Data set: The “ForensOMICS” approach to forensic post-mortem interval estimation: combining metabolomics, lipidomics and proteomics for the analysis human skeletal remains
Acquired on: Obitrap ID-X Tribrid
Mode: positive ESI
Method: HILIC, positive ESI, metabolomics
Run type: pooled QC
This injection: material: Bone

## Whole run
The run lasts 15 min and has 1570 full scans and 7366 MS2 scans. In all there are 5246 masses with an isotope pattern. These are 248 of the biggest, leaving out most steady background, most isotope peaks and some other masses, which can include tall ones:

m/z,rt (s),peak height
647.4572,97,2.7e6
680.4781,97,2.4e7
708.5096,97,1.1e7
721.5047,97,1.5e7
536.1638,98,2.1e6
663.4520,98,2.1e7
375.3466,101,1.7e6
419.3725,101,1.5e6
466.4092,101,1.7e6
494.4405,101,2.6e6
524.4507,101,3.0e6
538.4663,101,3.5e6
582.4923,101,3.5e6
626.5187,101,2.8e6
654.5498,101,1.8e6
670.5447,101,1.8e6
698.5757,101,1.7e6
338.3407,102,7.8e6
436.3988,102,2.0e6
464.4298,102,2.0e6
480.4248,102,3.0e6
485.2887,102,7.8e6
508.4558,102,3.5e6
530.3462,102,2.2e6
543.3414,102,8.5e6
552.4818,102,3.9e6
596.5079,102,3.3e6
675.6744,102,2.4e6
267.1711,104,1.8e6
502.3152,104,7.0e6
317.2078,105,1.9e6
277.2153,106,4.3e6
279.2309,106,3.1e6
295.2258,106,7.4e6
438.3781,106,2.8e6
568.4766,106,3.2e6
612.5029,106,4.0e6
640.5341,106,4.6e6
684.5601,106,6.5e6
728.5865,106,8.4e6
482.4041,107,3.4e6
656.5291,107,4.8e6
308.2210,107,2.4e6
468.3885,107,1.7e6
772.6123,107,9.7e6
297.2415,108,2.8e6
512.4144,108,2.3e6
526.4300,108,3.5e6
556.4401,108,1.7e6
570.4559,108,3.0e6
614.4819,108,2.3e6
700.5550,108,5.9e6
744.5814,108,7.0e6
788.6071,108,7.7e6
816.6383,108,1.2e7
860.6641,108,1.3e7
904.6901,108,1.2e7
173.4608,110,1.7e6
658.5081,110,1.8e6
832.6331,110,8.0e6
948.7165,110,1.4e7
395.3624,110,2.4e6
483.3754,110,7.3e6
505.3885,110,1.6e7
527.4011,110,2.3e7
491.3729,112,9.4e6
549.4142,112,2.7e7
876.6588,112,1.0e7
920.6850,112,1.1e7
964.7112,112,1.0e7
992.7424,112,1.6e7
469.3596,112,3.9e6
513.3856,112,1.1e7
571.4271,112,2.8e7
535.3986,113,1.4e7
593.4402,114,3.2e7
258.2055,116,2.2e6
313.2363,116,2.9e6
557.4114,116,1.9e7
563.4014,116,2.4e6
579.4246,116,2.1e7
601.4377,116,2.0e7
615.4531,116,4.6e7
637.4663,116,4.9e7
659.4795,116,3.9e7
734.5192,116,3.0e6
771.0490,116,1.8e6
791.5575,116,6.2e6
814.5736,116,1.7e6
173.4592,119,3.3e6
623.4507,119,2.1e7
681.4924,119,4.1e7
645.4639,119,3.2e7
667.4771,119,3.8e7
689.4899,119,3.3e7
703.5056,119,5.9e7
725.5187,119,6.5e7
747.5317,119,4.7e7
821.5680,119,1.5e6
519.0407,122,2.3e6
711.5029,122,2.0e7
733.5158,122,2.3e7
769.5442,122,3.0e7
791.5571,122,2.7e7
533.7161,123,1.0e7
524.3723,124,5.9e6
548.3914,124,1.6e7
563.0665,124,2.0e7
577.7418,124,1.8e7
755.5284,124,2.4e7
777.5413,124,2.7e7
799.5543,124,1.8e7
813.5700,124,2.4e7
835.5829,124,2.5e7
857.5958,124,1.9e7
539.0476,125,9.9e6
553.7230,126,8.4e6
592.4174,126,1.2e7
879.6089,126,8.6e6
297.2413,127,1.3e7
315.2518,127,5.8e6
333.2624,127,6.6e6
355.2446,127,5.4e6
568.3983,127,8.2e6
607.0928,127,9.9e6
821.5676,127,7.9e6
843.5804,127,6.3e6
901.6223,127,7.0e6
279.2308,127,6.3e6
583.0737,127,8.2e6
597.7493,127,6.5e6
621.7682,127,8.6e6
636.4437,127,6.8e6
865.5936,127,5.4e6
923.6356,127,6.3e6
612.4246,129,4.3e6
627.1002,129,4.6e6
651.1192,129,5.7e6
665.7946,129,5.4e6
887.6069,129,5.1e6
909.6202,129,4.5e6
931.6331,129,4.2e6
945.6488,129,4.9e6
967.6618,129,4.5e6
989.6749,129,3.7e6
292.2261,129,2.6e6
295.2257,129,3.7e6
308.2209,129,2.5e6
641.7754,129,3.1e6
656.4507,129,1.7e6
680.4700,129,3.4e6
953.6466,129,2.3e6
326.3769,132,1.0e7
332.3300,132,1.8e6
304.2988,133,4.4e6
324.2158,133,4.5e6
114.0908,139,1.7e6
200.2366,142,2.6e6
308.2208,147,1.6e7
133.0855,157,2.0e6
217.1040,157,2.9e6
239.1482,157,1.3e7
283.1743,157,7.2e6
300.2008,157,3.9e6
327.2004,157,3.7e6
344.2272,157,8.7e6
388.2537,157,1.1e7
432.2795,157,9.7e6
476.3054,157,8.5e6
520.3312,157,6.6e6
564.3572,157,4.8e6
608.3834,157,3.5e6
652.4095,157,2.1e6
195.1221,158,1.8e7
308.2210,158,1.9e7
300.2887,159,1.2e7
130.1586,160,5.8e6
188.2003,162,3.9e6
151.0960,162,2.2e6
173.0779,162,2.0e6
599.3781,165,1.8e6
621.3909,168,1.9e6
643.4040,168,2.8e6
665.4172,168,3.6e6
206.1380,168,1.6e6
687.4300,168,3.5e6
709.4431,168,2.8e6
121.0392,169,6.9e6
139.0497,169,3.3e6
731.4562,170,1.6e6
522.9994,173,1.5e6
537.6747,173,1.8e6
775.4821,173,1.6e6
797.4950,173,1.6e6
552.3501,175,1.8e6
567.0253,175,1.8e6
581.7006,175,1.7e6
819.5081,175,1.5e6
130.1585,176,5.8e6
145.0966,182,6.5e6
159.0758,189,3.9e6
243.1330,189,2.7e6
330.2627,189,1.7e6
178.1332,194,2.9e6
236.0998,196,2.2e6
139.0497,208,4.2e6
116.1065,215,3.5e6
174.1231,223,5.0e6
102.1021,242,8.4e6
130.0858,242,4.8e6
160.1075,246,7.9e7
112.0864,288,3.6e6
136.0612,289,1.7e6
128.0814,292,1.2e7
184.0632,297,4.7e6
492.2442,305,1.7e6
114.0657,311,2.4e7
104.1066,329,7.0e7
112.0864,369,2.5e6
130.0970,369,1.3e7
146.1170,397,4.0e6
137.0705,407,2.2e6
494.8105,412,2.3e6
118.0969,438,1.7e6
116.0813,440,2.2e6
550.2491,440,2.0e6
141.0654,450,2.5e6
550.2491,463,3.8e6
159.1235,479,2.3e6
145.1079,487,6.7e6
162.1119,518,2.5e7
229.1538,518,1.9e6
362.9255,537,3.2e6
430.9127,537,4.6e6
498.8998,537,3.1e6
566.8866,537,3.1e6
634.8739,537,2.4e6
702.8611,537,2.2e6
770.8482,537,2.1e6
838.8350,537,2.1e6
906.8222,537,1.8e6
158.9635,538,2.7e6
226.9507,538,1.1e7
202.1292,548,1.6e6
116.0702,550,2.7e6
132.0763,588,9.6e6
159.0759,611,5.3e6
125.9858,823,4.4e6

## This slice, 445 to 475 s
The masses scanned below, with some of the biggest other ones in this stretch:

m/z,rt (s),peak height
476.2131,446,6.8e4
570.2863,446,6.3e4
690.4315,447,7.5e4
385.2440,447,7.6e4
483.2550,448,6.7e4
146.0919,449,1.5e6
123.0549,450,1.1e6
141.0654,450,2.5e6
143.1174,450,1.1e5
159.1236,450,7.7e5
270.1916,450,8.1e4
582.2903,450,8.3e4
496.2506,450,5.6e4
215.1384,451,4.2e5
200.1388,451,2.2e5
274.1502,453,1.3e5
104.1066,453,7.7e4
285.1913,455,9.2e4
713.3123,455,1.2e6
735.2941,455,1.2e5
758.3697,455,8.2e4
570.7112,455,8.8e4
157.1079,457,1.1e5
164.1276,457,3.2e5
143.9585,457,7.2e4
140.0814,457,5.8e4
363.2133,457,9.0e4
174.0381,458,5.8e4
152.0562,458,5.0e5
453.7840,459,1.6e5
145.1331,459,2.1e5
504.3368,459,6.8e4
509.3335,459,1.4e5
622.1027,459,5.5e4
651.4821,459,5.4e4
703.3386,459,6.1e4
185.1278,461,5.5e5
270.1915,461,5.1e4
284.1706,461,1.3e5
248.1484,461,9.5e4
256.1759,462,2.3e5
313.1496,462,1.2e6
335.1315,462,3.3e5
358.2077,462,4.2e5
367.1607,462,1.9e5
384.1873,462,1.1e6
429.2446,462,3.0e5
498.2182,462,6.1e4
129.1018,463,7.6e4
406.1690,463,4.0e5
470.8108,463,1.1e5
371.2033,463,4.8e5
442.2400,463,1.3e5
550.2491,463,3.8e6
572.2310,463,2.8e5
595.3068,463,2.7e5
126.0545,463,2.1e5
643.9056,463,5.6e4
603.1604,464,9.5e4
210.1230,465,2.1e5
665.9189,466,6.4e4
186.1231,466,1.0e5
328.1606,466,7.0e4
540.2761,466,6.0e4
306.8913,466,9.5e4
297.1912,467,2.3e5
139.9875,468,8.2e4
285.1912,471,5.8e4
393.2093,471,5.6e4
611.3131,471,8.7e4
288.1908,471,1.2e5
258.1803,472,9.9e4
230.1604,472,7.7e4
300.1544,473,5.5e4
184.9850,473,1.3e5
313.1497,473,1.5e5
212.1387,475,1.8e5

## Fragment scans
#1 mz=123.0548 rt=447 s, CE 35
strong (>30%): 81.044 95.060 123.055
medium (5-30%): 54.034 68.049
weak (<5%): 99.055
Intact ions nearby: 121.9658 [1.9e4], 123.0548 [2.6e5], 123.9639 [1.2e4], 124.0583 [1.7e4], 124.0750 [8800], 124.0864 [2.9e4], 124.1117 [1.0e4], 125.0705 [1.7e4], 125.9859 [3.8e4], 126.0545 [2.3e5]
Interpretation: The ion is C6H7N2O+. Class: Azoles.
Peaks:
  123.055 C6H7N2O+ precursor
  95.060 C5H7N2+ (loss of CO)
  81.044 C4H5N2+ (loss of C2H2O)
  68.049 C4H6N+ (loss of C2HNO)
  54.034 C3H4N+ (loss of C3H3NO)

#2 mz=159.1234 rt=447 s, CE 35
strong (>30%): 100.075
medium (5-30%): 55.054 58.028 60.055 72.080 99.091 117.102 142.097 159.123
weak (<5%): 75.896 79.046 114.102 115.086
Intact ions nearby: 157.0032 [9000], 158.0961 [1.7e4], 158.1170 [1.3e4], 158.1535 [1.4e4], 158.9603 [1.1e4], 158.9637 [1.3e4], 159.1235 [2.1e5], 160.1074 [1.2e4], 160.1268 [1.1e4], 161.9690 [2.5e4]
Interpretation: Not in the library, but it fragments like a known compound (C=CC(=O)NCCCCN=C(N)N) offset by -26.0157 = -C2H2. Likely C6H14N4O, observed as [M+H]+. Most simply C2H2 fewer, position undetermined. The link is tentative.
Peaks:
  159.123 C6H15N4O+ precursor
  142.097 C6H12N3O+ (loss of NH3)
  117.102 C5H13N2O+ (loss of CH2N2)
  115.086 C5H11N2O+ (loss of CH4N2)
  114.102 C5H12N3+ (loss of CH3NO)
  100.075 C5H10NO+ (loss of CH5N3)
  99.091 C5H11N2+ (loss of CH4N2O)
  72.080 C4H10N+ (loss of C2H5N3O)
  58.028 C2H4NO+ (loss of C4H11N3)

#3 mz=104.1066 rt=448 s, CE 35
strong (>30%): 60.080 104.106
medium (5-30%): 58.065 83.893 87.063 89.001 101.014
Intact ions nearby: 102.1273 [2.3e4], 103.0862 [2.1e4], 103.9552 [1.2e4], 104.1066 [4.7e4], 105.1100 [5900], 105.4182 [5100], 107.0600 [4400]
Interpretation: The ion is C5H14NO+.
Peaks:
  104.106 C5H14NO+ precursor
  60.080 C3H10N+ (loss of C2H4O)
  58.065 C3H8N+ (loss of C2H6O)

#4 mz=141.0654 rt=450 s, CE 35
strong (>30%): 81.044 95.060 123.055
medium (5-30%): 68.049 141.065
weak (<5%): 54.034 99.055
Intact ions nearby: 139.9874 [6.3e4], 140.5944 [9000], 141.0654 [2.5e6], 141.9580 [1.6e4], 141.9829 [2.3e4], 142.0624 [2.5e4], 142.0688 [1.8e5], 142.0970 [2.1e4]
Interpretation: [M+H]+ of C6H8N2O2; best candidate, uncertain: imidazole propionate, O=C(O)CCc1c[nH]cn1. Class: Azoles.
Possible structures for C6H8N2O2 [M+H]+ (probability):
  imidazole propionate, O=C(O)CCc1c[nH]cn1 0.53
  2-(1,2-dihydropyrazin-2-yl)acetic acid, O=C(O)CC1C=NC=CN1 0.05
  something else 0.42
Peaks:
  141.065 C6H9N2O2+ precursor
  123.055 C6H7N2O+ (loss of H2O)
  99.055 C4H7N2O+ (loss of C2H2O)
  95.060 C5H7N2+ (loss of CH2O2)
  81.044 C4H5N2+ (loss of C2H4O2)
  68.049 C4H6N+ (loss of C2H3NO2)

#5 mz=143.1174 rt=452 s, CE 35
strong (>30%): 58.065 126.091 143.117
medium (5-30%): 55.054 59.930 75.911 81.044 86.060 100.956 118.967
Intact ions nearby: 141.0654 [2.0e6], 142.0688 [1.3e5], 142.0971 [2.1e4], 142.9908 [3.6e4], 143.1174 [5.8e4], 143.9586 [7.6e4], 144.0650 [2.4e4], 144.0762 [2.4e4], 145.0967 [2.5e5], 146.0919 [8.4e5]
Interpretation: The ion is C7H15N2O+.
Peaks:
  143.117 C7H15N2O+ precursor
  126.091 C7H12NO+ (loss of NH3)
  86.060 C4H8NO+ (loss of C3H7N)
  81.044 C4H5N2+
  58.065 C3H8N+ (loss of C4H7NO)
  55.054 C4H7+ (loss of C3H8N2O)

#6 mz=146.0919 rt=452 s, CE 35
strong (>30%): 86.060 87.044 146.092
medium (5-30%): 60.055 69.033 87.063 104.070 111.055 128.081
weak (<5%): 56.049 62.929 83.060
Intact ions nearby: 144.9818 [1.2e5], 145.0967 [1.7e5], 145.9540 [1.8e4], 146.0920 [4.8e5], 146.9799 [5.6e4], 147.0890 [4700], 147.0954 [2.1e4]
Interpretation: Likely formula C5H11N3O2 ([M+H]+, ion C5H12N3O2+).
Possible structures for C5H11N3O2 [M+H]+ (probability):
  4-guanidinobutanoic acid, NC(N)=NCCCC(=O)O 0.40
  4-(hydrazinylmethylideneamino)butanoic acid, NN=CNCCCC(=O)O 0.09
  something else 0.51
Peaks:
  146.092 C5H12N3O2+ precursor
  128.081 C5H10N3O+ (loss of H2O)
  111.055 C5H7N2O+ (loss of H2O + NH3)
  104.070 C4H10NO2+ (loss of CH2N2)
  87.044 C4H7O2+ (loss of CH5N3)
  86.060 C4H8NO+ (loss of CH4N2O)
  83.060 C4H7N2+ (loss of CH5NO2)
  69.033 C4H5O+ (loss of CH7N3O)

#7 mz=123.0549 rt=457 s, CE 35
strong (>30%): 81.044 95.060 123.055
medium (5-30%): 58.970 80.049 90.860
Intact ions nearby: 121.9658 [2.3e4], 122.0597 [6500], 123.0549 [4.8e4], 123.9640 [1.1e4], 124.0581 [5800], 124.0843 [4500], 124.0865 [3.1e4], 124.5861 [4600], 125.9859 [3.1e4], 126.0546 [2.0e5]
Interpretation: Appears at about the same time as scan 4, and together they fit one molecule, C6H8N2O2, as [M+H]+ there and [M+H-H2O]+ here. Going by this scan only: Tentatively 2-Acetylpyrazine, CC(=O)c1cnccn1 or a related isomer (C6H6N2O, [M+H]+).
Possible structures for C6H6N2O [M+H]+ (probability):
  2-Acetylpyrazine, CC(=O)c1cnccn1 0.48
  1-pyrazin-2-ylethenol, C=C(O)c1cnccn1 0.05
  1-imidazol-2-ylidenepropan-2-one, CC(=O)C=C1N=CC=N1 0.05
  something else 0.42
Peaks:
  123.055 C6H7N2O+ precursor
  95.060 C5H7N2+ (loss of CO)
  81.044 C4H5N2+ (loss of C2H2O)
  80.049 C5H6N+ (loss of HNCO)

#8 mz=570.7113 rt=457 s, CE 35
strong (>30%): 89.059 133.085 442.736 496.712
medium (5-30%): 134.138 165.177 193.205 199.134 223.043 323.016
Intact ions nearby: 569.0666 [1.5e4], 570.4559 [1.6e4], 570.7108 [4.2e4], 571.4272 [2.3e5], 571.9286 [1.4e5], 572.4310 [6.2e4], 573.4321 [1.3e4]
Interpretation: Likely inorganic or metal-containing ion. A better scan would help confirm this.

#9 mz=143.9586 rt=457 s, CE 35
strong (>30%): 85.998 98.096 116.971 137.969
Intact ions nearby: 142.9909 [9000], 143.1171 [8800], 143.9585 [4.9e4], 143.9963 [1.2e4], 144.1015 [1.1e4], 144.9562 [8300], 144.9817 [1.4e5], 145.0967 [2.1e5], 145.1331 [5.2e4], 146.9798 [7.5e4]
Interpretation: Likely inorganic or metal-containing ion. A better scan would help confirm this.

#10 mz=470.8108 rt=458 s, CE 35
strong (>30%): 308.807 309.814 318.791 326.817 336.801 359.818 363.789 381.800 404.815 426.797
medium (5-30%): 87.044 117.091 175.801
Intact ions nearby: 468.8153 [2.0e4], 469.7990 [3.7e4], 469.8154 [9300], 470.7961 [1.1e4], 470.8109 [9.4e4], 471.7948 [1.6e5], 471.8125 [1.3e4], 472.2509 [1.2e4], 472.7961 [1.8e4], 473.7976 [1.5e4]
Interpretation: Likely inorganic or metal-containing ion.

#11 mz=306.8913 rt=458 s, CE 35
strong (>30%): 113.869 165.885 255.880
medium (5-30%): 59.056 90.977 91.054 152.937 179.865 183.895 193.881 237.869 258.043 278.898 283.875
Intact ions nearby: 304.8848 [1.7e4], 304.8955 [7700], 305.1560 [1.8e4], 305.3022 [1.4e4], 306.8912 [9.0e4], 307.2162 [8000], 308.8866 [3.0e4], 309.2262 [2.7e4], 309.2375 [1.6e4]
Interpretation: Likely inorganic or metal-containing ion.

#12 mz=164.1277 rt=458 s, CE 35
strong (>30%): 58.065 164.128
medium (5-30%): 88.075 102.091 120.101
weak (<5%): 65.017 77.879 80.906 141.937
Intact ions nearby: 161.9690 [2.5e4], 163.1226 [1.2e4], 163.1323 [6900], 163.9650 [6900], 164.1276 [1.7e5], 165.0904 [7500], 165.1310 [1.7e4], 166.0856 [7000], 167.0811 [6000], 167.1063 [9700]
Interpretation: [M]+ of C7H18NO3, probably tris(2-hydroxyethyl)-methylazanium, C[N+](CCO)(CCO)CCO. Class: Organonitrogen compounds.
Possible structures for C7H18NO3 [M]+ (probability):
  tris(2-hydroxyethyl)-methylazanium, C[N+](CCO)(CCO)CCO 0.75
  something else 0.25
Peaks:
  164.128 C7H18NO3+ precursor
  120.101 C5H14NO2+ (loss of C2H4O)
  102.091 C5H12NO+ (loss of C2H6O2)
  88.075 C4H10NO+ (loss of C3H8O2)
  58.065 C3H8N+ (loss of C4H10O3)

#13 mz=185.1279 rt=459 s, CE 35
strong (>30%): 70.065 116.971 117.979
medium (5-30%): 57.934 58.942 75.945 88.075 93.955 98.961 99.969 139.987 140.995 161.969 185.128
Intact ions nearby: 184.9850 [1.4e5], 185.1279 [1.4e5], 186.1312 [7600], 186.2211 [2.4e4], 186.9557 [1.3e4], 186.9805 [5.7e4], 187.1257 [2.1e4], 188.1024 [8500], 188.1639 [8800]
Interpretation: Likely formula C9H16N2O2 ([M+H]+, ion C9H17N2O2+). Some main peaks are unassigned, so the spectrum may be mixed.

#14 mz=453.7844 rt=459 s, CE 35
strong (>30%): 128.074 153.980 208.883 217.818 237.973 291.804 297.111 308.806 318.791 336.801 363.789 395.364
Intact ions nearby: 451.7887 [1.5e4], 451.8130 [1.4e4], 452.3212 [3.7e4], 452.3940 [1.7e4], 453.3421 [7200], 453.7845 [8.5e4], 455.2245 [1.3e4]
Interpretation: Likely inorganic or metal-containing ion.

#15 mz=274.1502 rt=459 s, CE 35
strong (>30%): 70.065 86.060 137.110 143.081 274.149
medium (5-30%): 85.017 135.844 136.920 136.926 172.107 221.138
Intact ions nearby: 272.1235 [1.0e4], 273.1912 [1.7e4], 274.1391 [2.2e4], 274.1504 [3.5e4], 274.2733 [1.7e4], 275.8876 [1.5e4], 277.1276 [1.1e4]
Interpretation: Tentative composition C10H20N5O4+. A better scan would help confirm this. The spectrum may be mixed.
Peaks:
  274.149 C10H20N5O4+ precursor
  172.107 C7H14N3O2+ (loss of C3H6N2O2)
  143.081 C6H11N2O2+ (loss of C4H9N3O2)
  86.060 C4H8NO+ (loss of C6H12N4O3)
  70.065 C4H8N+

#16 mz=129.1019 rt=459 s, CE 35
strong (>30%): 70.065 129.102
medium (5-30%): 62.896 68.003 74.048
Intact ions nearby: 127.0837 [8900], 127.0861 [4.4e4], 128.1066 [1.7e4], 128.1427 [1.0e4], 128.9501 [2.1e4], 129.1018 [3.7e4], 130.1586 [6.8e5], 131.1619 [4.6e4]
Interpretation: Likely formula C6H12N2O ([M+H]+, ion C6H13N2O+). Class: Carboxylic acids and derivatives.
Peaks:
  129.102 C6H13N2O+ precursor
  70.065 C4H8N+ (loss of C2H5NO)

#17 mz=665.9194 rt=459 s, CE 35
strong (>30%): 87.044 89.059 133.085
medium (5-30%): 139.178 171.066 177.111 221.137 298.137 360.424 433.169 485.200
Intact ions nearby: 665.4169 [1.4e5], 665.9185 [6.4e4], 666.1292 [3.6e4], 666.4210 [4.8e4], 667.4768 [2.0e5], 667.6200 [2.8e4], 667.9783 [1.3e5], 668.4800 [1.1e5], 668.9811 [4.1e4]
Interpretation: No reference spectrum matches. No formula scored well. The spectrum may be mixed.

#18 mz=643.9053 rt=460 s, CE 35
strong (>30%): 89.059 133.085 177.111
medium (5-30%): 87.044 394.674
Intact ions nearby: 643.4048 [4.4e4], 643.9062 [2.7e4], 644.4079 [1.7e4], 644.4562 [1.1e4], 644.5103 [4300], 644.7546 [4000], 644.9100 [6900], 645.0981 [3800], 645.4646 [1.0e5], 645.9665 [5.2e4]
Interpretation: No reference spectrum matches. No formula scored well. The spectrum may be mixed.

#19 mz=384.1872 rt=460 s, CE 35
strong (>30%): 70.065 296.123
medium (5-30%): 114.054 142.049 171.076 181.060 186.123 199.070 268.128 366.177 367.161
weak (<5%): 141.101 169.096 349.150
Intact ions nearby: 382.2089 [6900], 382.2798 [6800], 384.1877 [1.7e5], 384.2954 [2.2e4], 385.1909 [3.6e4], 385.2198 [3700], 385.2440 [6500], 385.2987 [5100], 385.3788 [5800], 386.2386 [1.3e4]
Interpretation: Likely formula C16H25N5O6 ([M+H]+, ion C16H26N5O6+).
Possible structures for C16H25N5O6 [M+H]+ (probability):
  CC(NC(=O)C1CCCN1C(=O)CNC(=O)C1CC(O)CN1C=O)C(N)=O (in silico) 0.19
  something else 0.81
Peaks:
  296.123 C13H18N3O5+ (loss of C3H8N2O)
  268.128 C12H18N3O4+ (loss of C4H8N2O2)
  199.070 C8H11N2O4+ (loss of C8H15N3O2)
  186.123 C8H16N3O2+ (loss of C8H10N2O4)
  181.060 C8H9N2O3+
  171.076 C7H11N2O3+
  142.049 C6H8NO3+
  141.101 C7H13N2O+
  114.054 C5H8NO2+
  70.065 C4H8N+

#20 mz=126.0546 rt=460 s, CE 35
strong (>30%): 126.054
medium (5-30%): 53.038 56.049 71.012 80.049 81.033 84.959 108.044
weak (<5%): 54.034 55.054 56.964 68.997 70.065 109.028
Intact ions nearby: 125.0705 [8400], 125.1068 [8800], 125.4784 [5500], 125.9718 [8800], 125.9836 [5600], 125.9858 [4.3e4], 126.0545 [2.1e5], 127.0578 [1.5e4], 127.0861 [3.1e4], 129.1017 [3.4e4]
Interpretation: Likely formula C6H7NO2 ([M+H]+, ion C6H8NO2+).
Possible structures for C6H7NO2 [M+H]+ (probability):
  7-methyl-4H-1,4-oxazepin-5-one, CC1=CC(=O)NC=CO1 0.09
  2-methyl-4H-1,4-oxazepin-5-one, CC1=CNC(=O)C=CO1 0.06
  Cc1occc(=O)c1N (in silico) 0.04
  2-methyl-1,4-oxazepin-6-ol, CC1=CN=CC(O)=CO1 0.03
  Cc1c(N)occc1=O (in silico) 0.03
  something else 0.75
Peaks:
  126.054 C6H8NO2+ precursor
  109.028 C6H5O2+ (loss of NH3)
  108.044 C6H6NO+ (loss of H2O)
  81.033 C5H5O+ (loss of CH3NO)
  80.049 C5H6N+ (loss of CH2O2)
  71.012 C3H3O2+ (loss of C3H5N)
  70.065 C4H8N+ (loss of C2O2)
  68.997 C3HO2+ (loss of C3H7N)
  56.049 C3H6N+ (loss of C3H2O2)
  55.054 C4H7+ (loss of C2HNO2)
  54.034 C3H4N+ (loss of C3H4O2)
  53.038 C4H5+ (loss of C2H3NO2)

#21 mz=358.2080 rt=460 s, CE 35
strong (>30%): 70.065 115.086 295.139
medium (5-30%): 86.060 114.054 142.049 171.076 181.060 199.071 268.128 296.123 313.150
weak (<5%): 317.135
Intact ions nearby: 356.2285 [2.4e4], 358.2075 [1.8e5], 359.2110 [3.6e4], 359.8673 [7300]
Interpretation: Tentative composition C15H28N5O5+. A better scan would help confirm this.
Peaks:
  313.150 C13H21N4O5+ (loss of C2H7N)
  295.139 C13H19N4O4+
  268.128 C12H18N3O4+ (loss of C3H10N2O)
  199.071 C8H11N2O4+ (loss of C7H17N3O)
  181.060 C8H9N2O3+ (loss of C7H19N3O2)
  171.076 C7H11N2O3+ (loss of C8H17N3O2)
  142.049 C6H8NO3+
  115.086 C5H11N2O+
  114.054 C5H8NO2+
  86.060 C4H8NO+
  70.065 C4H8N+

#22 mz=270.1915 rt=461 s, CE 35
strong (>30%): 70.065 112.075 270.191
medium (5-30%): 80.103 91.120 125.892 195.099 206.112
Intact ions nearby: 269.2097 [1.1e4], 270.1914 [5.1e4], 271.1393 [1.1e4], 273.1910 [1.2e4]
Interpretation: Likely formula C12H23N5O2 ([M+H]+, ion C12H24N5O2+). Class: Carboxylic acids and derivatives. A better scan would help confirm this.
Peaks:
  270.191 C12H24N5O2+ precursor
  195.099 C9H13N3O2+•
  112.075 C6H10NO+ (loss of C6H14N4O)
  70.065 C4H8N+

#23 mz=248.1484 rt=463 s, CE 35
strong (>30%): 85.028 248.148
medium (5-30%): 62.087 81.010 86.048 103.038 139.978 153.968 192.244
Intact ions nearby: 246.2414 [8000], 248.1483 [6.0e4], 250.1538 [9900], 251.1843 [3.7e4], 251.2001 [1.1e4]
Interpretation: Tentative composition C11H22NO5+.
Peaks:
  248.148 C11H22NO5+ precursor
  103.038 C4H7O3+ (loss of C7H15NO2)
  85.028 C4H5O2+ (loss of C7H17NO3)

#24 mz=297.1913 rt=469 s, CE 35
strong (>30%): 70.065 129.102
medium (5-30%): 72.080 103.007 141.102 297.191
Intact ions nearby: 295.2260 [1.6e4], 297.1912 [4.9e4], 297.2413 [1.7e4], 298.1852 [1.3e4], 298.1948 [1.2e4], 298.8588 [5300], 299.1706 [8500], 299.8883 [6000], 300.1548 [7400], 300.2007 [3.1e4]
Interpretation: Tentative composition C14H25N4O3+.
Peaks:
  297.191 C14H25N4O3+ precursor
  141.102 C7H13N2O+ (loss of C7H12N2O2)
  129.102 C6H13N2O+ (loss of C8H12N2O2)
  72.080 C4H10N+
  70.065 C4H8N+

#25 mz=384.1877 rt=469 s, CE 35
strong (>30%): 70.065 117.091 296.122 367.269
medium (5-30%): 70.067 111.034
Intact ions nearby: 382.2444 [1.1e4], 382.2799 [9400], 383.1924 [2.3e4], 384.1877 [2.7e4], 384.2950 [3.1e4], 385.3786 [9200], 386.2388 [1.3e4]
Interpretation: Likely formula C16H25N5O6 ([M+H]+, ion C16H26N5O6+). A better scan would help confirm this. The spectrum may be mixed.
Possible structures for C16H25N5O6 [M+H]+ (probability):
  CC(NC(=O)C1CCCN1C(=O)CNC(=O)C1CC(O)CN1C=O)C(N)=O (in silico) 0.14
  something else 0.86
Peaks:
  296.122 C13H18N3O5+ (loss of C3H8N2O)
  117.091 C6H13O2+
  70.065 C4H8N+

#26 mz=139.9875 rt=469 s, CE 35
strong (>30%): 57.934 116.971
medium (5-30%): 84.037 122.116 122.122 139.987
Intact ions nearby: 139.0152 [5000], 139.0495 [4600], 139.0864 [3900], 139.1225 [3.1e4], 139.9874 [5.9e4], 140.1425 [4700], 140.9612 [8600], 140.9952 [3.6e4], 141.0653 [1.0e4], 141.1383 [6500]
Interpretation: Likely inorganic or metal-containing ion.

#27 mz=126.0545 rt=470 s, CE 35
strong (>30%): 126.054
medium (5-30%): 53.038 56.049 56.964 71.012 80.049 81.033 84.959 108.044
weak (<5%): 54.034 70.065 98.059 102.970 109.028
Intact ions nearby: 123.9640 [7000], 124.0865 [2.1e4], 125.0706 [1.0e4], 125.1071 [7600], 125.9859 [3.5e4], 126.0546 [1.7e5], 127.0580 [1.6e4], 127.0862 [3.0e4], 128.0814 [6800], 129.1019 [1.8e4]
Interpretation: Likely formula C6H7NO2 ([M+H]+, ion C6H8NO2+).
Possible structures for C6H7NO2 [M+H]+ (probability):
  7-methyl-4H-1,4-oxazepin-5-one, CC1=CC(=O)NC=CO1 0.09
  2-methyl-4H-1,4-oxazepin-5-one, CC1=CNC(=O)C=CO1 0.06
  Cc1occc(=O)c1N (in silico) 0.04
  2-methyl-1,4-oxazepin-6-ol, CC1=CN=CC(O)=CO1 0.03
  Cc1c(N)occc1=O (in silico) 0.03
  something else 0.75
Peaks:
  126.054 C6H8NO2+ precursor
  109.028 C6H5O2+ (loss of NH3)
  108.044 C6H6NO+ (loss of H2O)
  98.059 C5H8NO+ (loss of CO)
  81.033 C5H5O+ (loss of CH3NO)
  80.049 C5H6N+ (loss of CH2O2)
  71.012 C3H3O2+ (loss of C3H5N)
  70.065 C4H8N+ (loss of C2O2)
  56.049 C3H6N+ (loss of C3H2O2)
  54.034 C3H4N+ (loss of C3H4O2)
  53.038 C4H5+ (loss of C2H3NO2)

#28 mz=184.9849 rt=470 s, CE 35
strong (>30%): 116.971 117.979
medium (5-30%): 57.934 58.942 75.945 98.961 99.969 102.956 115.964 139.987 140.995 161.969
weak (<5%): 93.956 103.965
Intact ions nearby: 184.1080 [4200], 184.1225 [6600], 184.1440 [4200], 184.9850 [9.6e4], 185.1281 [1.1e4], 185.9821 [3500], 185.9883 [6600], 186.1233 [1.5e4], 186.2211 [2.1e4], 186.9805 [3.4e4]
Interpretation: Likely inorganic or metal-containing ion.

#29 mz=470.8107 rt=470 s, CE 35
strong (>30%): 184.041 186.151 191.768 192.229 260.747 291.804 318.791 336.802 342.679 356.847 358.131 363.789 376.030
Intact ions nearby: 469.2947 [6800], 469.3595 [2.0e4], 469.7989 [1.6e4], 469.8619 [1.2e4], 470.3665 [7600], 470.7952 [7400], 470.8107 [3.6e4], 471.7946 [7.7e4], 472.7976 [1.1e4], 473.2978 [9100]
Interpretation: Likely inorganic or metal-containing ion.

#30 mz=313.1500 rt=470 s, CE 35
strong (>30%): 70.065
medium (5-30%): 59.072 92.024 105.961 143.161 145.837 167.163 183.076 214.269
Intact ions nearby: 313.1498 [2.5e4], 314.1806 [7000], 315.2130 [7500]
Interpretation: Likely formula C13H20N4O5 ([M+H]+, ion C13H21N4O5+). A better scan would help confirm this.
Peaks:
  183.076 C8H11N2O3+ (loss of C5H10N2O2)
  92.024 C4H2N3+
  70.065 C4H8N+

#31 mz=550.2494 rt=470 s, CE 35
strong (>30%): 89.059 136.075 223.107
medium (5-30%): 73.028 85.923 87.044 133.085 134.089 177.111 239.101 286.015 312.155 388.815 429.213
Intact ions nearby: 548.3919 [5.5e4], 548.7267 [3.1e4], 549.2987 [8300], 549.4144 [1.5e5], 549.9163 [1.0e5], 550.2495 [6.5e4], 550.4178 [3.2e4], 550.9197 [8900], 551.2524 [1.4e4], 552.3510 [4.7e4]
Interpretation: Likely formula C25H35N5O9 ([M+H]+, ion C25H36N5O9+). The spectrum may be mixed.
Peaks:
  312.155 C14H22N3O5+
  239.101 C11H15N2O4+
  223.107 C11H15N2O3+
  177.111 C8H17O4+
  136.075 C8H10NO+
  133.085 C6H13O3+
  89.059 C4H9O2+
  87.044 C4H7O2+
  73.028 C3H5O2+

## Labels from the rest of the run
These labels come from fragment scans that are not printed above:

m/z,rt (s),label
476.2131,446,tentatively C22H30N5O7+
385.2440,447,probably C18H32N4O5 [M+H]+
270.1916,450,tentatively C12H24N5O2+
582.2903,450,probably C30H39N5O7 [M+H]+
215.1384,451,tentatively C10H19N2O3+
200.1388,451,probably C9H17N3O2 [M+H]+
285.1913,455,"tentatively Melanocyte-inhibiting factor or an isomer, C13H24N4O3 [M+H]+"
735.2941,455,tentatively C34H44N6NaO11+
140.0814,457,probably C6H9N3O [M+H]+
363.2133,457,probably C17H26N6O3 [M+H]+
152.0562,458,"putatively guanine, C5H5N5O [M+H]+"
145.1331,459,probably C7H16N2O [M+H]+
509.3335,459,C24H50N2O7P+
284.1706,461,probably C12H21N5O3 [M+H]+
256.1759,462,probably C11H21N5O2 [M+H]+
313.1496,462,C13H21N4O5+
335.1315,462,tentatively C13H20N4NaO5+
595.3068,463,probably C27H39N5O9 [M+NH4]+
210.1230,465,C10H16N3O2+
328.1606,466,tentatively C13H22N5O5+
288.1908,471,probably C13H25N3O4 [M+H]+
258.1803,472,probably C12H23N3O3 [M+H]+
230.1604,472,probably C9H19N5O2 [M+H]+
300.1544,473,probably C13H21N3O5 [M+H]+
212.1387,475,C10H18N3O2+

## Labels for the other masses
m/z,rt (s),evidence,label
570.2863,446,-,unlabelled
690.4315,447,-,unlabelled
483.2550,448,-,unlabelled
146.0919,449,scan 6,probably C5H11N3O2 [M+H]+
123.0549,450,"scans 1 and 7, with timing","tentatively 2-Acetylpyrazine or an isomer, C6H6N2O [M+H]+, though it may just be [M+H-H2O]+ of the molecule that gives 141.0654 (tentatively imidazole propionate)"
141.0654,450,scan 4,"tentatively imidazole propionate, C6H8N2O2 [M+H]+"
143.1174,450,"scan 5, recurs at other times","C7H15N2O+ (perhaps background, or a peak's tail)"
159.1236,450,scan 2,probably C6H14N4O [M+H]+
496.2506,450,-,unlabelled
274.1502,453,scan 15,tentatively C10H20N5O4+ (the spectrum may be mixed)
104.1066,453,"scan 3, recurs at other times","C5H14NO+ (perhaps background, or a peak's tail)"
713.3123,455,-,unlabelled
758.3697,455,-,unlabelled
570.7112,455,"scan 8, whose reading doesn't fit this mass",unlabelled
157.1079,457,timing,probably [M+NH4]+ of the molecule that gives 140.0814 (C6H9N3O)
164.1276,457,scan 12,"likely tris(2-hydroxyethyl)-methylazanium, C7H18NO3 [M]+, usually a lab contaminant"
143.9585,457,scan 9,probably an inorganic or metal-containing ion
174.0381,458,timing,probably [M+Na]+ of the molecule that gives 152.0562 (putatively guanine)
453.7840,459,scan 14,probably an inorganic or metal-containing ion
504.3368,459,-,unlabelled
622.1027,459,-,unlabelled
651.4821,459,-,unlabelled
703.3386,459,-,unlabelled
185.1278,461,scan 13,probably C9H16N2O2 [M+H]+ (the spectrum may be mixed)
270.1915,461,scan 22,probably C12H23N5O2 [M+H]+
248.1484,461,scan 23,tentatively C11H22NO5+
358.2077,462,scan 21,tentatively C15H28N5O5+
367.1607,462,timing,probably [M+H-NH3]+ of the molecule that gives 384.1873 (C16H25N5O6)
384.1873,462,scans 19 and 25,probably C16H25N5O6 [M+H]+
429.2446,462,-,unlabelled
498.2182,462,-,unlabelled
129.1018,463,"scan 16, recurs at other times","probably C6H12N2O [M+H]+ (perhaps background, or a peak's tail)"
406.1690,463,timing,probably [M+Na]+ of the molecule that gives 384.1873 (C16H25N5O6)
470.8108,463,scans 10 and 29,probably an inorganic or metal-containing ion
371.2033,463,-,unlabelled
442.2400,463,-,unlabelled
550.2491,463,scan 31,probably C25H35N5O9 [M+H]+ (the spectrum may be mixed)
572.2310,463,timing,probably [M+Na]+ of the molecule that gives 550.2491 (C25H35N5O9)
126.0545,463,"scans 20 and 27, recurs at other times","probably C6H7NO2 [M+H]+ (perhaps background, or a peak's tail)"
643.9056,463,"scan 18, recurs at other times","unlabelled (perhaps background, or a peak's tail)"
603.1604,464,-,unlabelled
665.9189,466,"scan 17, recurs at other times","unlabelled (perhaps background, or a peak's tail)"
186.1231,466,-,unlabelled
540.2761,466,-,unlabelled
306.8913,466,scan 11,probably an inorganic or metal-containing ion
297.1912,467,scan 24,tentatively C14H25N4O3+
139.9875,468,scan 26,probably an inorganic or metal-containing ion
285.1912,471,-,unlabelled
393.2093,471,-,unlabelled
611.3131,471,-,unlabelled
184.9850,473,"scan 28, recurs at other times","probably an inorganic or metal-containing ion (perhaps background, or a peak's tail)"
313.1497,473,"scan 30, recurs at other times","probably C13H20N4O5 [M+H]+ (perhaps background, or a peak's tail)"

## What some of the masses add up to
- At 457 s, 2 masses probably come from one molecule, C6H9N3O: 140.0814 [M+H]+ and 157.1079 [M+NH4]+.
- At 458 s, 2 masses probably come from one molecule, putatively guanine (C5H5N5O): 152.0562 [M+H]+ and 174.0381 [M+Na]+.
- At 462 s, 3 masses probably come from one molecule, C16H25N5O6: 384.1873 [M+H]+, 406.1690 [M+Na]+ and 367.1607 [M+H-NH3]+.
- At 463 s, 2 masses probably come from one molecule, C25H35N5O9: 550.2491 [M+H]+ and 572.2310 [M+Na]+.